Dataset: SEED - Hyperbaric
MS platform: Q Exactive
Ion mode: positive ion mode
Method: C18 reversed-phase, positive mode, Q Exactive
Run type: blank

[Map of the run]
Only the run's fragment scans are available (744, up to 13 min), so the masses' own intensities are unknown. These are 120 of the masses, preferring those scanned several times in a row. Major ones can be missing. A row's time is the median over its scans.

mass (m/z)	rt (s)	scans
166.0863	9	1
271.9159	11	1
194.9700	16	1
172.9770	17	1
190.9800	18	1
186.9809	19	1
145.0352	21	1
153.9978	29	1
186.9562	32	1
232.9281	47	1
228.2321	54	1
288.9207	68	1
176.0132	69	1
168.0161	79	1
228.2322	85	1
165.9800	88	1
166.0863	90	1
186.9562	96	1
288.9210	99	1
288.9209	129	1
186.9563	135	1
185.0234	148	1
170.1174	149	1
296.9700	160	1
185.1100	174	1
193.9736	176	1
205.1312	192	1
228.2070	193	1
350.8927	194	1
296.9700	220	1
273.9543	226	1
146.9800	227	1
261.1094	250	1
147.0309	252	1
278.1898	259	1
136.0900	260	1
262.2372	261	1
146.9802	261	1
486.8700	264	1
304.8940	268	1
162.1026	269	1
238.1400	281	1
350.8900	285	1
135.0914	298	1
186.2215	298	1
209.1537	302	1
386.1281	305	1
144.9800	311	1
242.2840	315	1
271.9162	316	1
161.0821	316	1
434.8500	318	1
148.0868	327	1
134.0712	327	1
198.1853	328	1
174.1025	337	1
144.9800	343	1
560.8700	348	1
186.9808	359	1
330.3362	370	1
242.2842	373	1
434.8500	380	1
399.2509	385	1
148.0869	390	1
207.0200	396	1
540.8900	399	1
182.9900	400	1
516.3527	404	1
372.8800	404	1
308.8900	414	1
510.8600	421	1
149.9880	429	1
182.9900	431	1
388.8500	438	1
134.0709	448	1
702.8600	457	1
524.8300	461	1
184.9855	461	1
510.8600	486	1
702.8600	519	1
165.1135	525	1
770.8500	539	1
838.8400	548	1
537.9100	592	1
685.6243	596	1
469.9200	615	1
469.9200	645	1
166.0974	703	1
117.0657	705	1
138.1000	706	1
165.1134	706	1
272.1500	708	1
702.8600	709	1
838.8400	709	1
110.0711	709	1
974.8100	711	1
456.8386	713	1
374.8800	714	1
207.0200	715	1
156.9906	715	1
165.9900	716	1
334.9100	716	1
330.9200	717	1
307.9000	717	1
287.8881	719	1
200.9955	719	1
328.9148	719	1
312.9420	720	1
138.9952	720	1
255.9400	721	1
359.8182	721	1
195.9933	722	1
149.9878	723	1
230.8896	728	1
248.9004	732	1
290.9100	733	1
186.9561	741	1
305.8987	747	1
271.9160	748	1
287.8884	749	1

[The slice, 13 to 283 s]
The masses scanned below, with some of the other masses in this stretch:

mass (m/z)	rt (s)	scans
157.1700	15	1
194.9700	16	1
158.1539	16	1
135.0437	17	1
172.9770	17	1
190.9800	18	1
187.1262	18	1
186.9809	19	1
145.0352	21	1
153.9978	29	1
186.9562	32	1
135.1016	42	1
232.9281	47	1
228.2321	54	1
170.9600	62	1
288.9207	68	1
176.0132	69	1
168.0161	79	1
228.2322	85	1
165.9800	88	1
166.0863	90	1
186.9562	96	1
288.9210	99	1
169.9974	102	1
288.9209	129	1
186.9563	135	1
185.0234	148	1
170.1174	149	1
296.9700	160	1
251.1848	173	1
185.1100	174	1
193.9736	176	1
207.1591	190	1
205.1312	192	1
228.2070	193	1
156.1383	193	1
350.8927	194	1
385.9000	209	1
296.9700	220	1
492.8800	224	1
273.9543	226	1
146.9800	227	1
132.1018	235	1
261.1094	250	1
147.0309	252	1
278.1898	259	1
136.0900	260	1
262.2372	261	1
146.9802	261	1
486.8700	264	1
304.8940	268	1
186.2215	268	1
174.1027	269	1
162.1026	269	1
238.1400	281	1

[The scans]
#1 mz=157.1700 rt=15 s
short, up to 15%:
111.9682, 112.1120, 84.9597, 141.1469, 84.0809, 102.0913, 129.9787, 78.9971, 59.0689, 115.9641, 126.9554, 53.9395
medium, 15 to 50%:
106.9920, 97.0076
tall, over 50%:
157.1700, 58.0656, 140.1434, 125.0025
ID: [M+H]+ of C9H20N2; a weak lead is 4-Amino-2,2,6,6-tetramethylpyridine, CC1(C)CC(N)CC(C)(C)N1 or something close to it. (p = 0.58).
Fragment ions: 58.0656: C3H8N+ loss of C6H13N; 84.0809: C5H10N+ loss of C4H11N; 112.1120: C7H14N+ loss of C2H7N; 140.1434: C9H18N+ loss of NH3; 157.1700: precursor
Structure candidates for C9H20N2 [M+H]+, most likely first: 4-Amino-2,2,6,6-tetramethylpyridine, CC1(C)CC(N)CC(C)(C)N1: 49%; not listed: 51%

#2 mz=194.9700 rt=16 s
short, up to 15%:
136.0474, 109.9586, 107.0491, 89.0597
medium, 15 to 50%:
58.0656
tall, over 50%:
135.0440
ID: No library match. Formula: undetermined.

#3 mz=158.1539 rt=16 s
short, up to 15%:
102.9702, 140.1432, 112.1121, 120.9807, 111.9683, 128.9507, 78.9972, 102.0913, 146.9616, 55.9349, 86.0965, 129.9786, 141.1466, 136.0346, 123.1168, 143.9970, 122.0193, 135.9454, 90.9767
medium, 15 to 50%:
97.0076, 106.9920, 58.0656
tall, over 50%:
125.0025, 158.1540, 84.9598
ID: Tentative composition C9H20NO+. Much of the strong signal is not assigned to this ion.

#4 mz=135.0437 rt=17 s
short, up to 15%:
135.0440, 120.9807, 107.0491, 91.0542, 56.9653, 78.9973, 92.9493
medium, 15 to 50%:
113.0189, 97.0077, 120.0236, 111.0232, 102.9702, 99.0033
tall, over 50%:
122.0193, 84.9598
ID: Tentative composition C8H7O2+. This ion alone may not settle the call. Much of the strong signal is not assigned to this ion.

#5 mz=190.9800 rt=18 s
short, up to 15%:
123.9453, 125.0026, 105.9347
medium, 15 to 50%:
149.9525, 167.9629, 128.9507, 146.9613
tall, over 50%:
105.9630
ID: Reads as inorganic or metal-containing ion. (p = 0.80)

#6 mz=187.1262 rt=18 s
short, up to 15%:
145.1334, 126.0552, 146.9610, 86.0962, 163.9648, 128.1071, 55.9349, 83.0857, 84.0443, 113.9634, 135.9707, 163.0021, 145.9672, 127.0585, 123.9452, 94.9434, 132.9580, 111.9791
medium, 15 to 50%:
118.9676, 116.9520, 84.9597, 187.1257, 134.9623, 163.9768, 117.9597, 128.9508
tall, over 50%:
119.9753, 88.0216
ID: Reads as inorganic or metal-containing ion. (p = 0.80)

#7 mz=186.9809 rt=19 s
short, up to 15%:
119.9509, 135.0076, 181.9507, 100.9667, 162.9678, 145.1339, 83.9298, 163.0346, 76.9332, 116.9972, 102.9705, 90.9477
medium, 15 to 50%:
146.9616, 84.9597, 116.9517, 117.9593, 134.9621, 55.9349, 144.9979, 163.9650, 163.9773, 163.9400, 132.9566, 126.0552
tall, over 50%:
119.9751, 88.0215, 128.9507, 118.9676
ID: Reads as inorganic or metal-containing ion. (p = 0.65)

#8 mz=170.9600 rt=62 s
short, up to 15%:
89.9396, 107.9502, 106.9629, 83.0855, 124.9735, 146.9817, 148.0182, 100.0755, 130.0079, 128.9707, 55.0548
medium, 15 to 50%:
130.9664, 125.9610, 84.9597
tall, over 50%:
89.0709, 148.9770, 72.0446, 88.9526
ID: Reads as inorganic or metal-containing ion. (p = 0.80)

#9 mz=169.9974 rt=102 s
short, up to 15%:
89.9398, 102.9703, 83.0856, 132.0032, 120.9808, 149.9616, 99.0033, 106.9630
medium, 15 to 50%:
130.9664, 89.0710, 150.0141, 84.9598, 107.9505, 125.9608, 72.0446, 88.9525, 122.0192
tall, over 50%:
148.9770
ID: Reads as inorganic or metal-containing ion. (p = 0.80)

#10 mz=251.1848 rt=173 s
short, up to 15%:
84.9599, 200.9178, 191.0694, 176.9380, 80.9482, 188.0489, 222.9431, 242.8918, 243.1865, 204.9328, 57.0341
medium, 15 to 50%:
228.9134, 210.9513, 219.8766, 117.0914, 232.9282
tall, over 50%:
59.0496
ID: Tentative composition C12H27O5+. The call may need more than this one scan. (p = 0.60).
Fragment ions: 57.0341: C3H5O+; 59.0496: C3H7O+; 117.0914: C6H13O2+
Structure candidates for C12H26O5 [M+H]+, most likely first: Tetrapropylene glycol, CC(O)COC(C)COC(C)COC(C)CO: 28%; CC(O)COC(C)COCC(C)OCC(C)O: 3%; 1-[2-[2-(2-hydroxypropoxy)propoxy]propoxy]propan-2-ol, CC(O)COCC(C)OCC(C)OCC(C)O: 3%; CC(O)COCC(C)OC(C)COCC(C)O: 3%; not listed: 63%

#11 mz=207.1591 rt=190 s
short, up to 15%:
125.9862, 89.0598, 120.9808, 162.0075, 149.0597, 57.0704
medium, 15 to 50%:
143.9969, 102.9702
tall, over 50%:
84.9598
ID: Tentative composition C10H23O4+. The call may need more than this one scan. Much of the strong signal is not assigned to this ion.

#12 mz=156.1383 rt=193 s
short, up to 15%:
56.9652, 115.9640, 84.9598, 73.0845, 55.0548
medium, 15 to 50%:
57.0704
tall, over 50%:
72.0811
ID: Ion C9H18NO+, likely [M+H]+ of C9H17NO; structure open. (p = 0.71).
Fragment ions: 57.0704: C4H9+ loss of C5H9NO; 72.0811: C4H10N+ loss of C5H8O

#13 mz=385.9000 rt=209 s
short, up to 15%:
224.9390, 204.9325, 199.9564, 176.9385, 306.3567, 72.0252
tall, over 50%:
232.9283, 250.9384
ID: Reads as inorganic or metal-containing ion. (p = 0.80)

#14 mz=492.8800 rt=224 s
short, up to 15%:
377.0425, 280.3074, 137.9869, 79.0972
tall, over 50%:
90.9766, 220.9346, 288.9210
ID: Reads as inorganic or metal-containing ion. (p = 0.80)

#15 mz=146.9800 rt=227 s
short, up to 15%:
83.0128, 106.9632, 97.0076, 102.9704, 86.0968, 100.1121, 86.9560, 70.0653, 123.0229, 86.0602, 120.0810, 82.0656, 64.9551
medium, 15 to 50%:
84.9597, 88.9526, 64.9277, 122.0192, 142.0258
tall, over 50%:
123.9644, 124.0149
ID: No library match. Formula: undetermined.

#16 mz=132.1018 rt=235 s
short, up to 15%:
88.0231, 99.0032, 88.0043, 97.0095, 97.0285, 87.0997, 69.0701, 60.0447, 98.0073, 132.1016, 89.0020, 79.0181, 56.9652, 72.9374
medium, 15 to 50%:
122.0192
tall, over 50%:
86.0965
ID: [M+H]+ of C6H13NO2; a weak lead is Leucine, CC(C)CC(N)C(=O)O or something close to it. (p = 0.50). Class: Carboxylic acids and derivatives.
Fragment ions: 86.0965: C5H12N+ loss of CH2O2; 132.1016: precursor

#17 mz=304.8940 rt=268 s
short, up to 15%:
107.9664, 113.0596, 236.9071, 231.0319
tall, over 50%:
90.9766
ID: Reads as inorganic or metal-containing ion. (p = 0.80)

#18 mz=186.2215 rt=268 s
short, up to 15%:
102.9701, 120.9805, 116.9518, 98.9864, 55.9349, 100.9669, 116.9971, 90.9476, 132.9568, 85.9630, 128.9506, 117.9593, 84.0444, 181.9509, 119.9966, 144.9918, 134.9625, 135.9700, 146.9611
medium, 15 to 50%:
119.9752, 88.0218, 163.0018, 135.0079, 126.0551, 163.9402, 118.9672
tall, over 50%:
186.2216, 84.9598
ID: Tentative composition C12H28N+. The call may need more than this one scan. Much of the strong signal is not assigned to this ion.

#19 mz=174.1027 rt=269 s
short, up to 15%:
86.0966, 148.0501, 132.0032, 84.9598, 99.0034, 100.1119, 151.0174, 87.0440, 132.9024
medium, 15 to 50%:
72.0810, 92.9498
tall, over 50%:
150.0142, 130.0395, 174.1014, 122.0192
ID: Tentative composition C10H12N3+. The call may need more than this one scan.

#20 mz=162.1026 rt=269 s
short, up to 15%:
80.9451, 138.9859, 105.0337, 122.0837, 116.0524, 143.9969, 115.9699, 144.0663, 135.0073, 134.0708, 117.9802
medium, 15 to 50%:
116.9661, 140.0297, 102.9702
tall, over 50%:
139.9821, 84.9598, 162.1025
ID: Reads as inorganic or metal-containing ion. A better scan would help confirm this. (p = 0.78)

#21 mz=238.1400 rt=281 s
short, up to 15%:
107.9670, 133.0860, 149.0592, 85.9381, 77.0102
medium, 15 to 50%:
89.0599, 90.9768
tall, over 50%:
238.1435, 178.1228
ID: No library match. Formula: undetermined.

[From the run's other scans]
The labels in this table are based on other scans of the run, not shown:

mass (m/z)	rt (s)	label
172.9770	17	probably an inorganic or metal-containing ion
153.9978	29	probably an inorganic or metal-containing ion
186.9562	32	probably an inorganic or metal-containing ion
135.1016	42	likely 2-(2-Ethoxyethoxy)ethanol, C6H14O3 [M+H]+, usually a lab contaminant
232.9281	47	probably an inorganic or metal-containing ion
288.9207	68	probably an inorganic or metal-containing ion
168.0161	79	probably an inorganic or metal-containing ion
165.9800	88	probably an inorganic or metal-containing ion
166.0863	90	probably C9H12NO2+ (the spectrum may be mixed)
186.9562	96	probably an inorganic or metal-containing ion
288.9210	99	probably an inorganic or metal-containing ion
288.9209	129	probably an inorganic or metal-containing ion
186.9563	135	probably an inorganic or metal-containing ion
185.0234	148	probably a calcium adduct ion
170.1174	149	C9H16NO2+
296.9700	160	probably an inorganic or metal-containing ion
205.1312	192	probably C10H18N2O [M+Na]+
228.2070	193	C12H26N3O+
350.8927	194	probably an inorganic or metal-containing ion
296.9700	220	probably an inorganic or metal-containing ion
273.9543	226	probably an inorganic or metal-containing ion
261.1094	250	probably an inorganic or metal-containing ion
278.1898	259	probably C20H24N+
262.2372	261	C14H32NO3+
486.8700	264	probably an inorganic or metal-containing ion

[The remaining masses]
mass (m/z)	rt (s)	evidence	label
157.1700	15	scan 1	tentatively 4-Amino-2,2,6,6-tetramethylpyridine or an isomer, C9H20N2 [M+H]+, usually a lab contaminant
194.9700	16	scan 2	no label
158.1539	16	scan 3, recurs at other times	tentatively C9H20NO+ (the spectrum may be mixed) (perhaps background, or a peak's tail)
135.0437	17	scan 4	tentatively C8H7O2+ (the spectrum may be mixed)
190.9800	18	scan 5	probably an inorganic or metal-containing ion
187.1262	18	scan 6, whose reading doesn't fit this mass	no label
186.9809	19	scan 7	probably an inorganic or metal-containing ion
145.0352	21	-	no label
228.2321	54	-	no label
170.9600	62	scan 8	probably an inorganic or metal-containing ion
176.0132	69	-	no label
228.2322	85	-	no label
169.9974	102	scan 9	probably an inorganic or metal-containing ion
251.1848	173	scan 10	tentatively C12H27O5+
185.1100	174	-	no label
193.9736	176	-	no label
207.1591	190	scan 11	tentatively C10H23O4+ (the spectrum may be mixed)
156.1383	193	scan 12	probably C9H17NO [M+H]+
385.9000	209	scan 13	probably an inorganic or metal-containing ion
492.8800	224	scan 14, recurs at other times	probably an inorganic or metal-containing ion (perhaps background, or a peak's tail)
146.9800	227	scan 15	no label
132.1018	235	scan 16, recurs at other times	tentatively Leucine or an isomer, C6H13NO2 [M+H]+ (perhaps background, or a peak's tail)
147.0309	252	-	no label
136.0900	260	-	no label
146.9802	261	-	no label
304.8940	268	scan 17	probably an inorganic or metal-containing ion
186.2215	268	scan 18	tentatively C12H28N+ (the spectrum may be mixed)
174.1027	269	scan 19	tentatively C10H12N3+
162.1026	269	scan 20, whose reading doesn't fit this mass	no label
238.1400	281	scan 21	no label